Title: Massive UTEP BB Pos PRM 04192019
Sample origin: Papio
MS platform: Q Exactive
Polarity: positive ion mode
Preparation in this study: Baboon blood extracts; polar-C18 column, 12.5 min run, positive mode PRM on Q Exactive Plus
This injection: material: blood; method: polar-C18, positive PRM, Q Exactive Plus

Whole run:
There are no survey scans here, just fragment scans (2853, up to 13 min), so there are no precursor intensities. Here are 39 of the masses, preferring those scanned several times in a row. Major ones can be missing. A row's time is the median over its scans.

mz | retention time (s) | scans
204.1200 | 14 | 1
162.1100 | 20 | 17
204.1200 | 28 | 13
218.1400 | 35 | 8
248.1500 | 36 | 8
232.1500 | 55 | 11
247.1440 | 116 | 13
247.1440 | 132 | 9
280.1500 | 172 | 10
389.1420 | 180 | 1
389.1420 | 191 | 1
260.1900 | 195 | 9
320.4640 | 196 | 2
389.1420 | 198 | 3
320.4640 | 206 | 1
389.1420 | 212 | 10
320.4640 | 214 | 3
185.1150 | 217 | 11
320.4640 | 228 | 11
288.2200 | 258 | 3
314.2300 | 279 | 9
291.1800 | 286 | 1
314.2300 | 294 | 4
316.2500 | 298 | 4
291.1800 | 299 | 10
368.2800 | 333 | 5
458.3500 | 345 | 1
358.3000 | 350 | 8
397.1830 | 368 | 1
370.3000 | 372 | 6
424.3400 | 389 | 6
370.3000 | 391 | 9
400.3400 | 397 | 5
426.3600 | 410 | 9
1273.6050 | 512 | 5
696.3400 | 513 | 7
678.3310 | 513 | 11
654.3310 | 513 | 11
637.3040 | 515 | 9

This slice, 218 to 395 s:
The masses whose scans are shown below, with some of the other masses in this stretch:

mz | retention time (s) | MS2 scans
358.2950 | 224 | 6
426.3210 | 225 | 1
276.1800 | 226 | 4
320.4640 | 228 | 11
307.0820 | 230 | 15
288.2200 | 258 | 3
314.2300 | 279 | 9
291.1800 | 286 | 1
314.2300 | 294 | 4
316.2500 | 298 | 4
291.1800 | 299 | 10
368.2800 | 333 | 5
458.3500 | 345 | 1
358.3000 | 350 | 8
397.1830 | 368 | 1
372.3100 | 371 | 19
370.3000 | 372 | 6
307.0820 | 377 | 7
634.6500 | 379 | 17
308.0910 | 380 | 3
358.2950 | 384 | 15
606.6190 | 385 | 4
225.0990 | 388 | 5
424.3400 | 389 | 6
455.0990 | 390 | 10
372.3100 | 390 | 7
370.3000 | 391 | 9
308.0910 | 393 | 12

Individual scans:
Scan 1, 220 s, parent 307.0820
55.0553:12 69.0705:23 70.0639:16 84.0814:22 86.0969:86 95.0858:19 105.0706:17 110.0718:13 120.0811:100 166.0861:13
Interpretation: By mass alone: 120.0811 C8H10N+, 105.0706 C8H9+, 95.0858 C7H11+, 86.0969 C5H12N+, 84.0814 C5H10N+, 70.0639 C4H8N+, 69.0705 C5H9+, 55.0553 C4H7+. Often a marker: 120.0811 (phenylalanine immonium), 86.0969 (leucine or isoleucine immonium), 84.0814 (lysine or pipecolate immonium); isomers are possible.

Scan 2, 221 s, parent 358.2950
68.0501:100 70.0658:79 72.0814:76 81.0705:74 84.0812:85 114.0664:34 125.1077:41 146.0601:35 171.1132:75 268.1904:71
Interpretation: Ion formula probably C20H40NO4+. This scan alone may not settle the call.
Peaks:
  84.0812 C5H10N+
  81.0705 C6H9+
  72.0814 C4H10N+
  70.0658 C4H8N+
  68.0501 C4H6N+

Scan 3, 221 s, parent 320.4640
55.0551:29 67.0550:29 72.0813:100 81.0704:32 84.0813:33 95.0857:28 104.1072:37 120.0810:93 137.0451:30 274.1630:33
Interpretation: By mass alone: 120.0810 C8H10N+, 104.1072 C5H14NO+, 95.0857 C7H11+, 84.0813 C5H10N+, 81.0704 C6H9+, 72.0813 C4H10N+, 67.0550 C5H7+, 55.0551 C4H7+. Often a marker: 120.0810 (phenylalanine immonium), 104.1072 (choline), 84.0813 (lysine or pipecolate immonium); isomers are possible.

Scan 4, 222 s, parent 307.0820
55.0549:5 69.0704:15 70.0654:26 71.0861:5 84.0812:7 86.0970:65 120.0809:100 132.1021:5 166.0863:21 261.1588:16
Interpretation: By mass alone: 120.0809 C8H10N+, 86.0970 C5H12N+, 84.0812 C5H10N+, 70.0654 C4H8N+, 69.0704 C5H9+, 55.0549 C4H7+. Often a marker: 120.0809 (phenylalanine immonium), 86.0970 (leucine or isoleucine immonium), 70.0654 (proline immonium); isomers are possible.

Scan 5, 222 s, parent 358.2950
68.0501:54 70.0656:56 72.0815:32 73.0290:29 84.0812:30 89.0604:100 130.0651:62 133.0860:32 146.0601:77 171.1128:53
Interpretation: Ion formula probably C20H40NO4+. This scan alone may not settle the call.
Peaks:
  73.0290 C3H5O2+

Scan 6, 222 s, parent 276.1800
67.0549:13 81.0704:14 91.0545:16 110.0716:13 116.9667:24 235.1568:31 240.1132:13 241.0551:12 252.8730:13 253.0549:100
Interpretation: By mass alone: 91.0545 C7H7+, 81.0704 C6H9+, 67.0549 C5H7+. Often a marker: 91.0545 (benzyl or tropylium); isomers are possible.

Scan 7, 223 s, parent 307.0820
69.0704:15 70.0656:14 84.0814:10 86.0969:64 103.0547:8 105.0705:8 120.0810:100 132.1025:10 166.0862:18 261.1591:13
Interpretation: By mass alone: 120.0810 C8H10N+, 105.0705 C8H9+, 103.0547 C8H7+, 86.0969 C5H12N+, 84.0814 C5H10N+, 70.0656 C4H8N+, 69.0704 C5H9+. Often a marker: 120.0810 (phenylalanine immonium), 86.0969 (leucine or isoleucine immonium); isomers are possible.

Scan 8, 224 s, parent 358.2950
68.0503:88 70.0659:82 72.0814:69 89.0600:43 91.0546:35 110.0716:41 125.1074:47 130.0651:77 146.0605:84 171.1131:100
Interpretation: Ion formula probably C20H40NO4+. This scan alone may not settle the call.
Peaks:
  91.0546 C7H7+

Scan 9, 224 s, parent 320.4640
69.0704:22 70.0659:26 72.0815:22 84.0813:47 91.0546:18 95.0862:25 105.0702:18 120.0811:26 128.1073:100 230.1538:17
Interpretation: By mass alone: 120.0811 C8H10N+, 105.0702 C8H9+, 95.0862 C7H11+, 91.0546 C7H7+, 84.0813 C5H10N+, 72.0815 C4H10N+, 70.0659 C4H8N+, 69.0704 C5H9+. Often a marker: 120.0811 (phenylalanine immonium), 91.0546 (benzyl or tropylium), 84.0813 (lysine or pipecolate immonium); isomers are possible.

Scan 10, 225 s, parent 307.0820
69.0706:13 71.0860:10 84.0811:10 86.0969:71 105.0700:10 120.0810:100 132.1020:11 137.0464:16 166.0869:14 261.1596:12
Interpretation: By mass alone: 120.0810 C8H10N+, 105.0700 C8H9+, 86.0969 C5H12N+, 84.0811 C5H10N+, 71.0860 C5H11+, 69.0706 C5H9+. Often a marker: 120.0810 (phenylalanine immonium), 86.0969 (leucine or isoleucine immonium); isomers are possible.

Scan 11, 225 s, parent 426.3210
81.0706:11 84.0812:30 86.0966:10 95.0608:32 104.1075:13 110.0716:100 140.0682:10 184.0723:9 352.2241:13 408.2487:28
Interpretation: By mass alone: 104.1075 C5H14NO+, 95.0608 C5H7N2+, 86.0966 C5H12N+, 84.0812 C5H10N+, 81.0706 C6H9+. Often a marker: 84.0812 (lysine or pipecolate immonium); isomers are possible.

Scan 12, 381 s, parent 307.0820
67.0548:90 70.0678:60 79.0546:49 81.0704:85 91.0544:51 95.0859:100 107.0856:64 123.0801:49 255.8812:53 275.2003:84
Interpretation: By mass alone: 107.0856 C8H11+, 95.0859 C7H11+, 91.0544 C7H7+, 81.0704 C6H9+, 79.0546 C6H7+, 67.0548 C5H7+. Often a marker: 91.0544 (benzyl or tropylium); isomers are possible.

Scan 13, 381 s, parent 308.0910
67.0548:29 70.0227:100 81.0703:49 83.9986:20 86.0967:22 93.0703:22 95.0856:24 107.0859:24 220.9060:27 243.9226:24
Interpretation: By mass alone: 107.0859 C8H11+, 95.0856 C7H11+, 93.0703 C7H9+, 86.0967 C5H12N+, 81.0703 C6H9+, 67.0548 C5H7+. Often a marker: 86.0967 (leucine or isoleucine immonium); isomers are possible.

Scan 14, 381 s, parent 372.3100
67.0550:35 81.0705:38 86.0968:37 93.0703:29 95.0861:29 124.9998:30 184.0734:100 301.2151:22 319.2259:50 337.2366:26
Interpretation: By mass alone: 95.0861 C7H11+, 93.0703 C7H9+, 86.0968 C5H12N+, 81.0705 C6H9+, 67.0550 C5H7+.

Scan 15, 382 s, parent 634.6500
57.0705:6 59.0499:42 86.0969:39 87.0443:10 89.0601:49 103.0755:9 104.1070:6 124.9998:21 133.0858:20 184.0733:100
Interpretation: By mass alone: 104.1070 C5H14NO+, 89.0601 C4H9O2+, 87.0443 C4H7O2+, 86.0969 C5H12N+, 59.0499 C3H7O+, 57.0705 C4H9+. Often a marker: 89.0601 (polyethylene glycol unit); isomers are possible.

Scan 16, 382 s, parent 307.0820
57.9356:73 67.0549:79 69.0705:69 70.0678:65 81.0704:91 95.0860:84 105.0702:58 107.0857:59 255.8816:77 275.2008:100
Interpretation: By mass alone: 107.0857 C8H11+, 105.0702 C8H9+, 95.0860 C7H11+, 81.0704 C6H9+, 69.0705 C5H9+, 67.0549 C5H7+.

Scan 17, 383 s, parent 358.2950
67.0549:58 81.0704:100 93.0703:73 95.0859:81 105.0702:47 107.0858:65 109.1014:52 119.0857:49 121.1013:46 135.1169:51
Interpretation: Ion formula C20H40NO4+; adduct and structure open. This scan alone may not settle the call.
Peaks:
  135.1169 C10H15+
  121.1013 C9H13+
  119.0857 C9H11+
  109.1014 C8H13+
  107.0858 C8H11+
  105.0702 C8H9+
  95.0859 C7H11+
  93.0703 C7H9+
  81.0704 C6H9+
  67.0549 C5H7+

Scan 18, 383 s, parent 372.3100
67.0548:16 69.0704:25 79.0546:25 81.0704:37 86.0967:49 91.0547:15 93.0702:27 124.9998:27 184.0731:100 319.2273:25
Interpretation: By mass alone: 93.0702 C7H9+, 91.0547 C7H7+, 86.0967 C5H12N+, 81.0704 C6H9+, 79.0546 C6H7+, 69.0704 C5H9+, 67.0548 C5H7+.

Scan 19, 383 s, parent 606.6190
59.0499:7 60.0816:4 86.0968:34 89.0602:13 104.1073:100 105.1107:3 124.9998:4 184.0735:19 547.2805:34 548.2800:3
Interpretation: By mass alone: 104.1073 C5H14NO+, 89.0602 C4H9O2+, 86.0968 C5H12N+, 59.0499 C3H7O+. Often a marker: 104.1073 (choline); isomers are possible.

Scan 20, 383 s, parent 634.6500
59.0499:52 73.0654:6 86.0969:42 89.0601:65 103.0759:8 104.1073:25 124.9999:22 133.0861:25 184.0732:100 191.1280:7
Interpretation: By mass alone: 104.1073 C5H14NO+, 89.0601 C4H9O2+, 86.0969 C5H12N+, 59.0499 C3H7O+. Often a marker: 104.1073 (choline), 89.0601 (polyethylene glycol unit); isomers are possible.

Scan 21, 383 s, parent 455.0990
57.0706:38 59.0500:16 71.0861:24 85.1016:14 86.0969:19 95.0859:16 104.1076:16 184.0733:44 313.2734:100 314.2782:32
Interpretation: By mass alone: 104.1076 C5H14NO+, 95.0859 C7H11+, 86.0969 C5H12N+, 85.1016 C6H13+, 71.0861 C5H11+, 59.0500 C3H7O+, 57.0706 C4H9+. Often a marker: 104.1076 (choline); isomers are possible.

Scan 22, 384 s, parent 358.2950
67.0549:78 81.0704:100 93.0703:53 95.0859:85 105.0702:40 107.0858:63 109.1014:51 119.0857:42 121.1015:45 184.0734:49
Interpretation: Candidate ion formulas, none certain: C20H40NO4+ 0.69. If C20H40NO4+: assigned ions: 121.1015 C9H13+, 119.0857 C9H11+, 109.1014 C8H13+, 107.0858 C8H11+, 105.0702 C8H9+, 95.0859 C7H11+, 93.0703 C7H9+, 81.0704 C6H9+, 67.0549 C5H7+.

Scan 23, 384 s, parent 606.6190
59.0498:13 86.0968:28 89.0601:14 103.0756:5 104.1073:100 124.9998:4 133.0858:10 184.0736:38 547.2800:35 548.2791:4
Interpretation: By mass alone: 104.1073 C5H14NO+, 89.0601 C4H9O2+, 86.0968 C5H12N+, 59.0498 C3H7O+. Often a marker: 104.1073 (choline); isomers are possible.

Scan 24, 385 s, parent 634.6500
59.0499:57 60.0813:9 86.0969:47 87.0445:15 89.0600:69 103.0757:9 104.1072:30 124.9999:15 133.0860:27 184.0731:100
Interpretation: By mass alone: 104.1072 C5H14NO+, 89.0600 C4H9O2+, 87.0445 C4H7O2+, 86.0969 C5H12N+, 60.0813 C3H10N+, 59.0499 C3H7O+. Often a marker: 104.1072 (choline), 89.0600 (polyethylene glycol unit); isomers are possible.

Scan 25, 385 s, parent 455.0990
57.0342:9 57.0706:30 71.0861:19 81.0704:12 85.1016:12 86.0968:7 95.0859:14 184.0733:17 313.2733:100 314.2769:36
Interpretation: By mass alone: 95.0859 C7H11+, 86.0968 C5H12N+, 85.1016 C6H13+, 81.0704 C6H9+, 71.0861 C5H11+, 57.0706 C4H9+, 57.0342 C3H5O+.

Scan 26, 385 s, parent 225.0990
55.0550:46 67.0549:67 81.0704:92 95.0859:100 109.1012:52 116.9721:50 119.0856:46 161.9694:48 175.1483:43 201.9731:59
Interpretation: Reads as inorganic or metal-containing ion. This scan alone may not settle the call.

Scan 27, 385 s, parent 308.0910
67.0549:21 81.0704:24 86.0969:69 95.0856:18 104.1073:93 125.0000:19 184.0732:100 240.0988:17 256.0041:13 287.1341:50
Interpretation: By mass alone: 104.1073 C5H14NO+, 95.0856 C7H11+, 86.0969 C5H12N+, 81.0704 C6H9+, 67.0549 C5H7+. Often a marker: 104.1073 (choline); isomers are possible. Candidate ion formulas, none certain: C10H18N3O6S+ 0.14.

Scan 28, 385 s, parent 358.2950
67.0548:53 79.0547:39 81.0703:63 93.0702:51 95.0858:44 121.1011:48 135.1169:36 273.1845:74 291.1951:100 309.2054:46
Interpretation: Ion formula C20H40NO4+; adduct and structure open. This scan alone may not settle the call.
Peaks:
  135.1169 C10H15+
  121.1011 C9H13+
  95.0858 C7H11+
  93.0702 C7H9+
  81.0703 C6H9+
  79.0547 C6H7+
  67.0548 C5H7+

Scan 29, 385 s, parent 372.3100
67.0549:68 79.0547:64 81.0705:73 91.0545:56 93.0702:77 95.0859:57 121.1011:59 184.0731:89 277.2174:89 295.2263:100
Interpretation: By mass alone: 95.0859 C7H11+, 93.0702 C7H9+, 91.0545 C7H7+, 81.0705 C6H9+, 79.0547 C6H7+, 67.0549 C5H7+. Often a marker: 91.0545 (benzyl or tropylium); isomers are possible.

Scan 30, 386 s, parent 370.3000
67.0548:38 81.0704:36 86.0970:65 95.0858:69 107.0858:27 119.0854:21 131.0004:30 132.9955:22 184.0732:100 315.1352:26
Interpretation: By mass alone: 107.0858 C8H11+, 95.0858 C7H11+, 86.0970 C5H12N+, 81.0704 C6H9+, 67.0548 C5H7+.

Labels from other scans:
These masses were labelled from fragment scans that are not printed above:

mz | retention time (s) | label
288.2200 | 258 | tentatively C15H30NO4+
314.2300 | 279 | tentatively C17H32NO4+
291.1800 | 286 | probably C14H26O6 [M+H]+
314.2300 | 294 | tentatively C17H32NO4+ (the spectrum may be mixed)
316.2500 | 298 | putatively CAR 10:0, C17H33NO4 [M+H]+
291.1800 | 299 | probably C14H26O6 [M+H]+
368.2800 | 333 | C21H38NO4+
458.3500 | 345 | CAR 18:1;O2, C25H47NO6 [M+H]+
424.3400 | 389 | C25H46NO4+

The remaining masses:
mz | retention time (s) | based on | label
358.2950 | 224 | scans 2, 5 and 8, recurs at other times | tentatively C20H40NO4+ (perhaps background, or a peak's tail)
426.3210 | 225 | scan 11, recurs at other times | not assigned (perhaps background, or a peak's tail)
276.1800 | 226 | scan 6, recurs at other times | not assigned (perhaps background, or a peak's tail)
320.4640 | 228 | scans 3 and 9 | not assigned
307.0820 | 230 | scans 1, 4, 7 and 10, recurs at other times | not assigned (perhaps background, or a peak's tail)
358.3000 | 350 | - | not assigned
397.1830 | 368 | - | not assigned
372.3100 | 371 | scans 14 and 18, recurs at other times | not assigned (perhaps background, or a peak's tail)
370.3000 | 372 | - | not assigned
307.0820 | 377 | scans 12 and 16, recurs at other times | not assigned (perhaps background, or a peak's tail)
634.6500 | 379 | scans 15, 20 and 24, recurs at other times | not assigned (perhaps background, or a peak's tail)
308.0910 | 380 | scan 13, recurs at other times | not assigned (perhaps background, or a peak's tail)
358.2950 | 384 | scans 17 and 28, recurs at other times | probably C20H40NO4+ (perhaps background, or a peak's tail)
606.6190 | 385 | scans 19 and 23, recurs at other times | not assigned (perhaps background, or a peak's tail)
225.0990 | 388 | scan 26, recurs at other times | probably an inorganic or metal-containing ion (perhaps background, or a peak's tail)
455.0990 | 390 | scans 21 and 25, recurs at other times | not assigned (perhaps background, or a peak's tail)
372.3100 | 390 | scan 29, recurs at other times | not assigned (perhaps background, or a peak's tail)
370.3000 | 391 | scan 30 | not assigned
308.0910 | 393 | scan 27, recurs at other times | not assigned (perhaps background, or a peak's tail)